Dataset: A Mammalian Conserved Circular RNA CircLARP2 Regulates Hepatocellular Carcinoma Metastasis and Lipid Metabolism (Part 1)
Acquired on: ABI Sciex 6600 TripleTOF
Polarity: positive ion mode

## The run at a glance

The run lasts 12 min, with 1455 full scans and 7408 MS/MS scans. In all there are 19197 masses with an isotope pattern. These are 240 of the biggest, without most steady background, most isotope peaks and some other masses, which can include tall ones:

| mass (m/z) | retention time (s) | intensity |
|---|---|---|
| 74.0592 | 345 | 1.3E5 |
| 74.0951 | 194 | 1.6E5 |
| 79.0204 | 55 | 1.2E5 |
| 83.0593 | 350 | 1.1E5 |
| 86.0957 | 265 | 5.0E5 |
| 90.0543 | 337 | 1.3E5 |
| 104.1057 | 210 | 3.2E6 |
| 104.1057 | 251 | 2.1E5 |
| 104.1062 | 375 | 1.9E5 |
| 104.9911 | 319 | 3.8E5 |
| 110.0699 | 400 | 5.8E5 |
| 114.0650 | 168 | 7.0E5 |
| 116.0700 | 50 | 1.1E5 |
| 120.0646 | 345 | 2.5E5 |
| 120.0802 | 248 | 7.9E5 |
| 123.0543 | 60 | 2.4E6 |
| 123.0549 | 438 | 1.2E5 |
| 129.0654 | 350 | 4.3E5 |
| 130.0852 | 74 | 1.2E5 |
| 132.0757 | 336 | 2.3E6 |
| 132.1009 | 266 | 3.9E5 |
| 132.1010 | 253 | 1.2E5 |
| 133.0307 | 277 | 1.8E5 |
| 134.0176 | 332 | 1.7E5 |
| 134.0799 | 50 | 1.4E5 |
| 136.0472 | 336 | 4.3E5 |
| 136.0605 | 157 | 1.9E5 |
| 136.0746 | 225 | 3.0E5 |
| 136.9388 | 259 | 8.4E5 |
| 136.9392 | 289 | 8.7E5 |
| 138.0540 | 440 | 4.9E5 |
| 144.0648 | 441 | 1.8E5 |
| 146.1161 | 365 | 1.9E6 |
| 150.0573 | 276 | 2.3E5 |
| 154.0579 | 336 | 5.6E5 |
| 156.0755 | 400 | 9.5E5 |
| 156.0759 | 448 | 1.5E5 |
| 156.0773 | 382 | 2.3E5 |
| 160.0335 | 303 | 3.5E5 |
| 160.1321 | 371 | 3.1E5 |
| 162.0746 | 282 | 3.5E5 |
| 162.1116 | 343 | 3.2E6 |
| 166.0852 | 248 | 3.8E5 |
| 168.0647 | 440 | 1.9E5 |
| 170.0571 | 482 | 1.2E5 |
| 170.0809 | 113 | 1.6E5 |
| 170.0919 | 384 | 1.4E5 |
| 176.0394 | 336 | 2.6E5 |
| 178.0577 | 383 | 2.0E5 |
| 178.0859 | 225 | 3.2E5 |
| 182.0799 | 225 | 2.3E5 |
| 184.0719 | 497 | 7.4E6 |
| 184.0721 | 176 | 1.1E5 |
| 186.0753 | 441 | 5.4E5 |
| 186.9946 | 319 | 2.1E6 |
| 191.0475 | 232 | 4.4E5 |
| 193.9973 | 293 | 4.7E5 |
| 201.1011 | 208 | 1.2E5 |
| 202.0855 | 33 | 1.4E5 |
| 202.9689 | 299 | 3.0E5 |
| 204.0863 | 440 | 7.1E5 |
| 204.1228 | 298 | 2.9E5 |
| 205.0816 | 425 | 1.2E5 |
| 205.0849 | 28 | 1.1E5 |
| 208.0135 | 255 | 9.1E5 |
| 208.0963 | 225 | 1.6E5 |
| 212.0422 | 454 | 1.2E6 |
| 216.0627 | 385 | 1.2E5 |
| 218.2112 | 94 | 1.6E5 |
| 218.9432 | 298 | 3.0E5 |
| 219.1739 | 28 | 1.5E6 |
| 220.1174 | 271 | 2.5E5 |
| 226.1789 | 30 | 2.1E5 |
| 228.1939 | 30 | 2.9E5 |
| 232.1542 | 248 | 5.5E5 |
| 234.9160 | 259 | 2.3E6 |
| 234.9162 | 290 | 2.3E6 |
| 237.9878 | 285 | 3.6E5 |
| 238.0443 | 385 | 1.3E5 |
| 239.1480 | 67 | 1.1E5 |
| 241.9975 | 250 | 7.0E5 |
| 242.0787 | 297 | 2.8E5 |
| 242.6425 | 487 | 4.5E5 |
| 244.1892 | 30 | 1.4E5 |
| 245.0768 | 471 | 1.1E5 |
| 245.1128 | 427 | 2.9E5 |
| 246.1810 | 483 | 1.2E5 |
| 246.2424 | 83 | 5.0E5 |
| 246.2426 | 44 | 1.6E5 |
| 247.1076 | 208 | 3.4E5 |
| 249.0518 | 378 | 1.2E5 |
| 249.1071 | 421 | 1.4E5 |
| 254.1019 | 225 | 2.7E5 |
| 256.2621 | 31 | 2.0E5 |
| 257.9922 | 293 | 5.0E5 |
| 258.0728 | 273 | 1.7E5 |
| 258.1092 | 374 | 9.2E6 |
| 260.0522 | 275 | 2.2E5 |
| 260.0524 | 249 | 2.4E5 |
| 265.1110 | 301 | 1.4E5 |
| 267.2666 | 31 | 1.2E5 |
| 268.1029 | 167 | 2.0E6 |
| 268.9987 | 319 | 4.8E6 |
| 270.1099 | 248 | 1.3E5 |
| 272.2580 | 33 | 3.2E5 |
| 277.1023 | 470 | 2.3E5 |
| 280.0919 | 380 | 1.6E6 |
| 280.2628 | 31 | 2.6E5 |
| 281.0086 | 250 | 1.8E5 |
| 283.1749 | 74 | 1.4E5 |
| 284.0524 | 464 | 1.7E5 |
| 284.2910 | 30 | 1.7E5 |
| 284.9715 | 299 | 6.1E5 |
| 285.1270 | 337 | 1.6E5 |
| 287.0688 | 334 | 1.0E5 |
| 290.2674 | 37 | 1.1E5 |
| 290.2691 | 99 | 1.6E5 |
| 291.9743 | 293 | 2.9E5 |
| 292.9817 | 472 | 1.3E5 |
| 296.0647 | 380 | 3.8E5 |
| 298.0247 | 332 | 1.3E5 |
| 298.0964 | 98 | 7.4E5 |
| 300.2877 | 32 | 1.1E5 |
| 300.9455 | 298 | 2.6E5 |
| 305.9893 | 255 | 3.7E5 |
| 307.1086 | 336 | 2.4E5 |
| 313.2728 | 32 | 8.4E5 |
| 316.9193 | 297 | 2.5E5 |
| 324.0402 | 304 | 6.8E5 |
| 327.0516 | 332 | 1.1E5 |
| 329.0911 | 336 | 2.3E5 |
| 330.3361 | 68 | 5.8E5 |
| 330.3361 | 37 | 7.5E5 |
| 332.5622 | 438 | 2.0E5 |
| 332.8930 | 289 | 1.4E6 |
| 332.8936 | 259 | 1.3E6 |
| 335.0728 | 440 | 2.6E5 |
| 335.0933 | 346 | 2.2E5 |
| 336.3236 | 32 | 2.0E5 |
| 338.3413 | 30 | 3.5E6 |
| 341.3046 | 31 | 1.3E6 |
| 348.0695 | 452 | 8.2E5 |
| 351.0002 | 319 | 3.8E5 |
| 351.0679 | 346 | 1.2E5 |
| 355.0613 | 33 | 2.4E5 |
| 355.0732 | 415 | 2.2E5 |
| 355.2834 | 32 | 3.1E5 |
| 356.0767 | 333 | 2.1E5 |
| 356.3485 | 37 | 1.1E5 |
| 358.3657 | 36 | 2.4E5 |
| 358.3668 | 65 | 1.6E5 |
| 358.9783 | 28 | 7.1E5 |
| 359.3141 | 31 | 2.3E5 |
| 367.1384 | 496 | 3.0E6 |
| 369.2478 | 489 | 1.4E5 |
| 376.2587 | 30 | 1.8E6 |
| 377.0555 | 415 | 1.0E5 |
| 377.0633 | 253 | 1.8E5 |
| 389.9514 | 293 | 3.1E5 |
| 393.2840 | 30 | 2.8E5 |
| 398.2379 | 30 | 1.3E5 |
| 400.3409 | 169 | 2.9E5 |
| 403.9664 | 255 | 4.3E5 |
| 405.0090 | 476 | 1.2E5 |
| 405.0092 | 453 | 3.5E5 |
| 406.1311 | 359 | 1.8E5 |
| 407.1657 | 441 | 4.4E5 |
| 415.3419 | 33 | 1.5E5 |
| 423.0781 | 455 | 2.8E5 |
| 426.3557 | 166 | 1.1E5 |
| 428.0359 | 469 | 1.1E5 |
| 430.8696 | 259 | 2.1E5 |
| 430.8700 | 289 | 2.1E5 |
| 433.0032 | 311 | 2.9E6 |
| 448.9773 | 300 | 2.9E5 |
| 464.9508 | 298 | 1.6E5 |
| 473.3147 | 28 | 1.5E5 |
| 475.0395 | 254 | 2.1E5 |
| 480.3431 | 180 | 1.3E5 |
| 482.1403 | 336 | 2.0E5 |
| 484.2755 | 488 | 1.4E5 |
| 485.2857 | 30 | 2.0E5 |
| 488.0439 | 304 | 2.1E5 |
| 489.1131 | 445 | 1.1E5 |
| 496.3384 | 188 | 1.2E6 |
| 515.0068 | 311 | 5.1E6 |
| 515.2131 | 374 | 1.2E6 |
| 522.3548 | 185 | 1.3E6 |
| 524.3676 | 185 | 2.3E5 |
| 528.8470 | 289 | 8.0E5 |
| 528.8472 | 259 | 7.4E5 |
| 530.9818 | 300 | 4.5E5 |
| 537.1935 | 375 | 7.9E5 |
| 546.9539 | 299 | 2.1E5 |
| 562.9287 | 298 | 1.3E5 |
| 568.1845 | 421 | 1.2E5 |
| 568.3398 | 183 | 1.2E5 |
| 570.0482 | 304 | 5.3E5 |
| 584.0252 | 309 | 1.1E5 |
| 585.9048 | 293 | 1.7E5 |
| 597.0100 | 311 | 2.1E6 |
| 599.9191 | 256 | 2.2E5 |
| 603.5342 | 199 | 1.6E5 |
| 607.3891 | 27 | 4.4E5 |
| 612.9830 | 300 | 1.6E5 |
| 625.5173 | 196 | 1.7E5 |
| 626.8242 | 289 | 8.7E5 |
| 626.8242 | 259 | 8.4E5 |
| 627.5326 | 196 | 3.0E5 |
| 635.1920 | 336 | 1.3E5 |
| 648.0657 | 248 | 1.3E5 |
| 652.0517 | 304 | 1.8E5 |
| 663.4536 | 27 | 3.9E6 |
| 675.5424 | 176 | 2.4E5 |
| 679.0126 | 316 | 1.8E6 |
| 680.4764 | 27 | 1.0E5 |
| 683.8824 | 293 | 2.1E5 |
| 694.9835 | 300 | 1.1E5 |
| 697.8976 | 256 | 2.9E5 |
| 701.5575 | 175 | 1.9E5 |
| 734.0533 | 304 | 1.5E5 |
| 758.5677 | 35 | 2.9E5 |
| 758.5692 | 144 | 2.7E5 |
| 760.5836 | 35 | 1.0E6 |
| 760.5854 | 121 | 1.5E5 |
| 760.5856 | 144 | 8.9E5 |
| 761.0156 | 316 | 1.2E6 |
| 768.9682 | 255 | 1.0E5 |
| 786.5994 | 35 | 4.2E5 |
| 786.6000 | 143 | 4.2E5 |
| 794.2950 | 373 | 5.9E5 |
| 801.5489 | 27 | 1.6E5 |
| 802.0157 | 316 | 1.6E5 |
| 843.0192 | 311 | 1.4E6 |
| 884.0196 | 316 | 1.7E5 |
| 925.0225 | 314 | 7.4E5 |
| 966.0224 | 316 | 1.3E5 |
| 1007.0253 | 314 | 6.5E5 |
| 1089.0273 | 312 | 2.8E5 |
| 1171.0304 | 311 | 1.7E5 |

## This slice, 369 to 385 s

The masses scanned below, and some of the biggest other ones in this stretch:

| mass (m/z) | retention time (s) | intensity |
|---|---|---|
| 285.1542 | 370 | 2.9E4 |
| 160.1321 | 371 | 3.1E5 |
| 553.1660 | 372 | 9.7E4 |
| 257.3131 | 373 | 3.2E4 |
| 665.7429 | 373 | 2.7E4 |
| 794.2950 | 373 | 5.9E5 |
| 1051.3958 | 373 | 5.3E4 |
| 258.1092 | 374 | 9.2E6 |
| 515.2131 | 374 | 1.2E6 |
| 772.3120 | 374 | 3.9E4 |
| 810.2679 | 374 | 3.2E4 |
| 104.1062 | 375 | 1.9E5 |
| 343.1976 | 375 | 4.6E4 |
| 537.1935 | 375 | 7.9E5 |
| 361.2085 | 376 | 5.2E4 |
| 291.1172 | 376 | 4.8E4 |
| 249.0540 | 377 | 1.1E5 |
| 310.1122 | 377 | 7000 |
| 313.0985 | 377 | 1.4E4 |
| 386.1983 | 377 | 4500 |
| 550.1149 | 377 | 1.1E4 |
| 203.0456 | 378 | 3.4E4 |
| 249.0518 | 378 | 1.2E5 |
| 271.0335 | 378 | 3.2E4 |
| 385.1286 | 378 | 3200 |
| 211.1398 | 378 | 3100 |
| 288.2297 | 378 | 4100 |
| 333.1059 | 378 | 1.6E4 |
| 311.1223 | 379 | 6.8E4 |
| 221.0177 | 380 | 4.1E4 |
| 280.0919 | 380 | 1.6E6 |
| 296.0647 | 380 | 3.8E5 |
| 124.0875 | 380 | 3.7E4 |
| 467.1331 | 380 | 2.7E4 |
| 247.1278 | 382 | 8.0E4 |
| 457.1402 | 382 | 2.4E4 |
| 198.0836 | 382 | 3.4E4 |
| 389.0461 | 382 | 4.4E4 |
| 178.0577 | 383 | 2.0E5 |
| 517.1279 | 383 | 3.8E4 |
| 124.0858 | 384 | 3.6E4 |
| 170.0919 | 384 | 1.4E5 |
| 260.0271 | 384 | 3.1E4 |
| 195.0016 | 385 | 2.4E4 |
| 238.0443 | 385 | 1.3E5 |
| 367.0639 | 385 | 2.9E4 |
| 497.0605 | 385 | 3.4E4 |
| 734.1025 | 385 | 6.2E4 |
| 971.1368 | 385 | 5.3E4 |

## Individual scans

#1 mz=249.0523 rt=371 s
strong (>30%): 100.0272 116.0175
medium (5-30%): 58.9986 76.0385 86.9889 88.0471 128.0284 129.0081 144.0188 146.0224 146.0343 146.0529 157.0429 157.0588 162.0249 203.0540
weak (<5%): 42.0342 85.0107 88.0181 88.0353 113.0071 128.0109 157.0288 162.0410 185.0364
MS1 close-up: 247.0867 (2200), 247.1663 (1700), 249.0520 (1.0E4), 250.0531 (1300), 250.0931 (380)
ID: C8H13N2O5S+; most likely C8H12N2O5S as [M+H]+. No structure assigned. (p = 0.92). Class: Carboxylic acids and derivatives. This scan alone may not settle the call.
Chance of each structure for C8H12N2O5S [M+H]+: CC1(C(=O)O)NC(C(=O)NCC(=O)O)CS1 (in silico) 16%; O=C(O)CNC(=O)C1CSCC(C(=O)O)N1 (in silico) 3%; something else 81%

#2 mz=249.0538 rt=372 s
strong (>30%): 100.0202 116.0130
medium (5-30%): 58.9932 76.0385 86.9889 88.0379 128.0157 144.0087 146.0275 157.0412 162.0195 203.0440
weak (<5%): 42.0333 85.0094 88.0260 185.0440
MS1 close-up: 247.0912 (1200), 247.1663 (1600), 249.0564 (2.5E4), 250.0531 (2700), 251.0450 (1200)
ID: C8H13N2O5S+; most likely C8H12N2O5S as [M+H]+. No structure assigned. (p = 0.97). Class: Carboxylic acids and derivatives.
Chance of each structure for C8H12N2O5S [M+H]+: CC1(C(=O)O)NC(C(=O)NCC(=O)O)CS1 (in silico) 17%; O=C(O)CNC(=O)C1CSCC(C(=O)O)N1 (in silico) 3%; something else 80%

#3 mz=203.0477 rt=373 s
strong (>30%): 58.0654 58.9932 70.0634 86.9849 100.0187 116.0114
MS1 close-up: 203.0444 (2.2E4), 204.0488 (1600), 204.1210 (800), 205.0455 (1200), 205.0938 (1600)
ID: Composition C7H11N2O3S+; not identified further. (p = 0.96). Class: Carboxylic acids and derivatives. This scan alone may not settle the call.
Chance of each structure for C7H10N2O3S [M+H]+: CC1=NC(C(=O)NCC(=O)O)CS1 (in silico) 17%; something else 83%

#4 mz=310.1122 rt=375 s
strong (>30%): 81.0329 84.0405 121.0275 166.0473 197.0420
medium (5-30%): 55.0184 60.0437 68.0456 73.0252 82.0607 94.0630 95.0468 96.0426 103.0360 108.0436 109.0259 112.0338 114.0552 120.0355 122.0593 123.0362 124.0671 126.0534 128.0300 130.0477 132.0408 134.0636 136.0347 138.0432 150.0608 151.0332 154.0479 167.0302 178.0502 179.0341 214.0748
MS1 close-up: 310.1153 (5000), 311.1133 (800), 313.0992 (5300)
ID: Mass differences fit C6H12O6 to 130.0477. Assigned ions: 121.0275 C7H5O2+, 81.0329 C5H5O+, 60.0437 C2H6NO+. [M+H]+ of C11H19NO9; probably N-acetylneuraminate, CC(=O)NC1C(O)CC(O)(C(=O)O)OC1C(O)C(O)CO or a near isomer.

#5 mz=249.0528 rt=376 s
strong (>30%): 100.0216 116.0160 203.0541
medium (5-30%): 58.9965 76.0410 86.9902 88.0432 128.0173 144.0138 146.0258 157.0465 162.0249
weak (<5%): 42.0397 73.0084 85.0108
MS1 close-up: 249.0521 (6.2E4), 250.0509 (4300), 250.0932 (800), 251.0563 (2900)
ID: C8H13N2O5S+; most likely C8H12N2O5S as [M+H]+. No structure assigned. (p = 0.91). Class: Carboxylic acids and derivatives.
Chance of each structure for C8H12N2O5S [M+H]+: CC1(C(=O)O)NC(C(=O)NCC(=O)O)CS1 (in silico) 17%; O=C(O)CNC(=O)C1CSCC(C(=O)O)N1 (in silico) 3%; something else 80%

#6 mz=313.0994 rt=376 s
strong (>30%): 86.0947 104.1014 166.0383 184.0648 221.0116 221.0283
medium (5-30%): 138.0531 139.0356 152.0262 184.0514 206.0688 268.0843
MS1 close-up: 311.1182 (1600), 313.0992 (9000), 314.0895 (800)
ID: Composition C11H18N2NaO7+; not identified further. This ion alone may not settle the call.

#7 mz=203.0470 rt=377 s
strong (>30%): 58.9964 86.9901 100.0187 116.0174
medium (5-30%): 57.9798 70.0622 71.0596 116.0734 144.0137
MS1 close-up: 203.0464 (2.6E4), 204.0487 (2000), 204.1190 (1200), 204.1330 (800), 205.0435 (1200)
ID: Composition C7H11N2O3S+; not identified further. (p = 0.96). Class: Carboxylic acids and derivatives. This scan alone may not settle the call.
Chance of each structure for C7H10N2O3S [M+H]+: CC1=NC(C(=O)NCC(=O)O)CS1 (in silico) 17%; something else 83%

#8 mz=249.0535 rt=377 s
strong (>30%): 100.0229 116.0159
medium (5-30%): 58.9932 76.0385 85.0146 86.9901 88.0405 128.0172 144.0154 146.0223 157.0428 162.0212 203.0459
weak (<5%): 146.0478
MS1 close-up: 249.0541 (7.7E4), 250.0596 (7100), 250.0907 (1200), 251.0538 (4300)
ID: Assigned ions: 162.0212 C5H8NO3S+, 116.0159 C4H6NOS+. C8H13N2O5S+; most likely C8H12N2O5S as [M+H]+. No structure assigned.

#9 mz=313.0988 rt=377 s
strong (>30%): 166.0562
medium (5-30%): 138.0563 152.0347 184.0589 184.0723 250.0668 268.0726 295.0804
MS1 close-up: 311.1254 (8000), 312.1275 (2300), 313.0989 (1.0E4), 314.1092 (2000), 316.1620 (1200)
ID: Ion formula probably C11H18N2NaO7+. This ion alone may not settle the call.

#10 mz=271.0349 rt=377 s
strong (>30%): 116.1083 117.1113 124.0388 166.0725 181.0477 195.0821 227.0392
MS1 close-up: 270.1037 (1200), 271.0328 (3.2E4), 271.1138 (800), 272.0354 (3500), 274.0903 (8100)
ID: Comes out with scan 1, and together they fit one molecule, C8H12N2O5S, as [M+H]+ there and [M+Na]+ here. The ion is then C8H12N2NaO5S+.

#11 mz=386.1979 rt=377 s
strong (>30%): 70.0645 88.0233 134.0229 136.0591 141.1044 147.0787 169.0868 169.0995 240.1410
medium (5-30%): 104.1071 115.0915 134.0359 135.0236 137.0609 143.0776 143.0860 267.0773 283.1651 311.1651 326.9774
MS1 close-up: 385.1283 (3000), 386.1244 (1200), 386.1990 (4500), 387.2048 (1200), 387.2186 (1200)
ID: Mass differences fit C2H5NO2 to 311.1651, C6H10O4 to 240.1410. Small ions: 143.0860 C11H11+, 104.1071 C5H14NO+, 70.0645 C4H8N+.

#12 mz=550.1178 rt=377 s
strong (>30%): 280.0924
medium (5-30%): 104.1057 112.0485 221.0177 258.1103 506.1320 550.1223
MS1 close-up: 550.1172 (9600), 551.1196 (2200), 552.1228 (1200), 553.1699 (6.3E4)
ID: Small ions: 104.1057 C5H14NO+. Tentative formulas, best first: C16H30N3O14P2+, score 0.34.

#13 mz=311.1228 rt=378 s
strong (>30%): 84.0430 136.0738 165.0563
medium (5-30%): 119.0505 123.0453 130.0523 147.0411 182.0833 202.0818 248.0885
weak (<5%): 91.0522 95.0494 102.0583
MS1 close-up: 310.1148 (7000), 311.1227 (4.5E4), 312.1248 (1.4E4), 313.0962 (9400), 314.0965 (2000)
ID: C14H18N2O6, seen as [M+H]+. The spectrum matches Glutamyltyrosine, NC(CCC(O)=NC(Cc1ccc(O)cc1)C(=O)O)C(=O)O (MSI level 2). (Organic acids and derivatives > Carboxylic acids and derivatives)

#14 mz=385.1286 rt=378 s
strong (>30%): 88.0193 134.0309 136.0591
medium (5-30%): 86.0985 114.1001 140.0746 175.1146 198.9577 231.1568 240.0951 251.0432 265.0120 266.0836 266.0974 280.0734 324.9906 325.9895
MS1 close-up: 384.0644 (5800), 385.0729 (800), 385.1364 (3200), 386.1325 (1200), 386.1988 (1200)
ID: Fragments: 280.0734 C12H14N3O3S+, 266.0974 C12H16N3O2S+, 251.0432 C6H11N4O5S+. S-adenosylhomocysteine, Nc1ncnc2c1ncn2C1OC(CSCCC(N)C(=O)O)C(O)C1O or a close isomer (C14H20N6O5S, [M+H]+). (p = 0.99). Class: 5'-deoxyribonucleosides.
Chance of each structure for C14H20N6O5S [M+H]+: S-adenosylhomocysteine, Nc1ncnc2c1ncn2C1OC(CSCCC(N)C(=O)O)C(O)C1O 42%; something else 58%

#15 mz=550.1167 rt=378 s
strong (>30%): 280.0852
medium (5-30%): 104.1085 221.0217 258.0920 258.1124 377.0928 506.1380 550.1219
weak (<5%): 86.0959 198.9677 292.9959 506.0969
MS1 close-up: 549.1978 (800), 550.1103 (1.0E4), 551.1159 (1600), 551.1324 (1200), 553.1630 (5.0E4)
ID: Tentative formulas, best first: C16H30N3O14P2+, score 0.21; C17H29NO17P+, score 0.20.

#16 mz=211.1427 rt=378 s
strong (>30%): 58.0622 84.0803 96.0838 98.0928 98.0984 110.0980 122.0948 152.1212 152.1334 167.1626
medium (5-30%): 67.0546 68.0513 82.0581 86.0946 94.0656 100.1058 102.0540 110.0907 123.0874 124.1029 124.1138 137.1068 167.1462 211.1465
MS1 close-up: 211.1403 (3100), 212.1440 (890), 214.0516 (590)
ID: Small ions: 137.1068 C8H13N2+, 102.0540 C4H8NO2+, 94.0656 C6H8N+, 84.0803 C5H10N+, 67.0546 C5H7+.

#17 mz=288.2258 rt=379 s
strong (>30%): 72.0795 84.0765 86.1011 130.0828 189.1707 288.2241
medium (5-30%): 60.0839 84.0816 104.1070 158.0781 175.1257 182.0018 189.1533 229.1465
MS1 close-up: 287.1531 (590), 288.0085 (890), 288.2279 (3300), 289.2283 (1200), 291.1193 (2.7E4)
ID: Small ions: 104.1070 C5H14NO+, 84.0816 C5H10N+, 72.0795 C4H10N+.

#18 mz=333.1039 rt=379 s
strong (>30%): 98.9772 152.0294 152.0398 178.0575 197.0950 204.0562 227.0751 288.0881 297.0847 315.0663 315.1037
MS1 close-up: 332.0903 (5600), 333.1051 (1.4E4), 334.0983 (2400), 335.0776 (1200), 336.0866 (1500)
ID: Elutes with scan 13, and the two masses fit one molecule, C14H18N2O6, as [M+H]+ there and [M+Na]+ here. That would make the ion C14H18N2NaO6+.

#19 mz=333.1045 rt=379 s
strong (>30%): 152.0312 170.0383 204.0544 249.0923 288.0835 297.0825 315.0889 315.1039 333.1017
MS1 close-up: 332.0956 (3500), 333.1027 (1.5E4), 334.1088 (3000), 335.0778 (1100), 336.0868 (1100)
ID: Appears at about the same time as scan 13, and the two masses fit one molecule, C14H18N2O6, as [M+H]+ there and [M+Na]+ here. Mass differences fit 2 H2O to 297.0825, CH3NO to 288.0835. [M+Na]+ of C14H18N2O6, probably Glutamyltyrosine, NC(CCC(=O)NC(Cc1ccc(O)cc1)C(=O)O)C(=O)O. (p = 0.83) Class: Carboxylic acids and derivatives. This ion alone may not settle the call.

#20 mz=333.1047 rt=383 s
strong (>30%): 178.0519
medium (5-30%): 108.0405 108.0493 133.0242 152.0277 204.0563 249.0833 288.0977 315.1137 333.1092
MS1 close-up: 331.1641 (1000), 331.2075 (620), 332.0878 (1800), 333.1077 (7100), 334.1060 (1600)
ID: Comes out with scan 13, and the two masses fit one molecule, C14H18N2O6, as [M+H]+ there and [M+Na]+ here. [M+Na]+ of C14H18N2O6, probably Glutamyltyrosine, NC(CCC(=O)NC(Cc1ccc(O)cc1)C(=O)O)C(=O)O. This ion alone may not settle the call. (p = 0.83)

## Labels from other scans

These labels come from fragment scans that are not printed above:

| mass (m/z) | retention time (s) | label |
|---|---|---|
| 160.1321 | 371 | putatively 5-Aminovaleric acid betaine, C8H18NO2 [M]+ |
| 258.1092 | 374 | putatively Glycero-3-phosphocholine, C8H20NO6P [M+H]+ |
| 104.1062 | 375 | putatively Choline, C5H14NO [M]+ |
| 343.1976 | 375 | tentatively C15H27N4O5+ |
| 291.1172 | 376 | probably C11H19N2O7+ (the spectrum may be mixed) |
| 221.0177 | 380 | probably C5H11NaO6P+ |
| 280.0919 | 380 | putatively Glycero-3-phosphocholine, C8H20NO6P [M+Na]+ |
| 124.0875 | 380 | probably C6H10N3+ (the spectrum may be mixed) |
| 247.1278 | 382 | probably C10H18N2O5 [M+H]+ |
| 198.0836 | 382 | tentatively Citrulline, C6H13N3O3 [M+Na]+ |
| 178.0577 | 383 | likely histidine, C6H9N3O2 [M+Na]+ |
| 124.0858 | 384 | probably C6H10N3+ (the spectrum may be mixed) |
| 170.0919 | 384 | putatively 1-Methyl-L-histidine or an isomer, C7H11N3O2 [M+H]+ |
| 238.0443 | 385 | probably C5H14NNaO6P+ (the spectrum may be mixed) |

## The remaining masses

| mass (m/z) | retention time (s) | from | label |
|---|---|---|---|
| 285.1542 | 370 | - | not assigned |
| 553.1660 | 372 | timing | probably [2M+K]+ of the molecule that gives 258.1092 (putatively Glycero-3-phosphocholine) |
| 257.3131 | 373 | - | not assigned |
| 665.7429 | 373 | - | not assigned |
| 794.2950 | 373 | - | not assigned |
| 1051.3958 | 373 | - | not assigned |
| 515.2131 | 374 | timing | probably [2M+H]+ of the molecule that gives 258.1092 (putatively Glycero-3-phosphocholine) |
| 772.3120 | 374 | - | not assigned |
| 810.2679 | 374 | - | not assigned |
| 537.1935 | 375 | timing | probably [2M+Na]+ of the molecule that gives 258.1092 (putatively Glycero-3-phosphocholine) |
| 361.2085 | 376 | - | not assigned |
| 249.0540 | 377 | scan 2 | probably C8H12N2O5S [M+H]+ |
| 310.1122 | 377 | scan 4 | likely N-acetylneuraminate or an isomer, C11H19NO9 [M+H]+ |
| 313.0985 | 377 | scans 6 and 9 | probably C11H18N2NaO7+ |
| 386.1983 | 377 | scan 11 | not assigned |
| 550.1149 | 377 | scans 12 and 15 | not assigned |
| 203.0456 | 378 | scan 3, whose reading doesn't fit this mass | not assigned |
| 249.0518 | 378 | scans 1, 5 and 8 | probably C8H12N2O5S [M+H]+ |
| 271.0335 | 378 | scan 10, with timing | probably [M+Na]+ of the molecule that gives 249.0518 (C8H12N2O5S) |
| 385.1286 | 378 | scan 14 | S-adenosylhomocysteine or an isomer, C14H20N6O5S [M+H]+ |
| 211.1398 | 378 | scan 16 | not assigned |
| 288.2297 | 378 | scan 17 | not assigned |
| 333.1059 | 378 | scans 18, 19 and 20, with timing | probably [M+Na]+ of the molecule that gives 311.1223 (putatively Glutamyltyrosine) |
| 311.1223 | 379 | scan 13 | putatively Glutamyltyrosine, C14H18N2O6 [M+H]+ |
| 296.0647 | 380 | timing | probably [M+K]+ of the molecule that gives 280.0919 (putatively Glycero-3-phosphocholine) |
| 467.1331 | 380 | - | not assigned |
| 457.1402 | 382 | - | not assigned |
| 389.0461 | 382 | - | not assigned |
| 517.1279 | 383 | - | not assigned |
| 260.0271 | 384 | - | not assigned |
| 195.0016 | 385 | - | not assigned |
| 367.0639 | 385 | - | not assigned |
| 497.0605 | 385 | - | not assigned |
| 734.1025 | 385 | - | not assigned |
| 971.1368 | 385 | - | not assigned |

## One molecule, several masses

- At 374 s, 4 masses probably come from one molecule, putatively Glycero-3-phosphocholine (C8H20NO6P): 258.1092 [M+H]+, 515.2131 [2M+H]+, 537.1935 [2M+Na]+ and 553.1660 [2M+K]+.
- At 378 s, 2 masses probably come from one molecule, C8H12N2O5S: 249.0518 [M+H]+ and 271.0335 [M+Na]+.
- At 379 s, 2 masses probably come from one molecule, putatively Glutamyltyrosine (C14H18N2O6): 311.1223 [M+H]+ and 333.1059 [M+Na]+.
- At 380 s, 2 masses probably come from one molecule, putatively Glycero-3-phosphocholine (C8H20NO6P): 280.0919 [M+Na]+ and 296.0647 [M+K]+.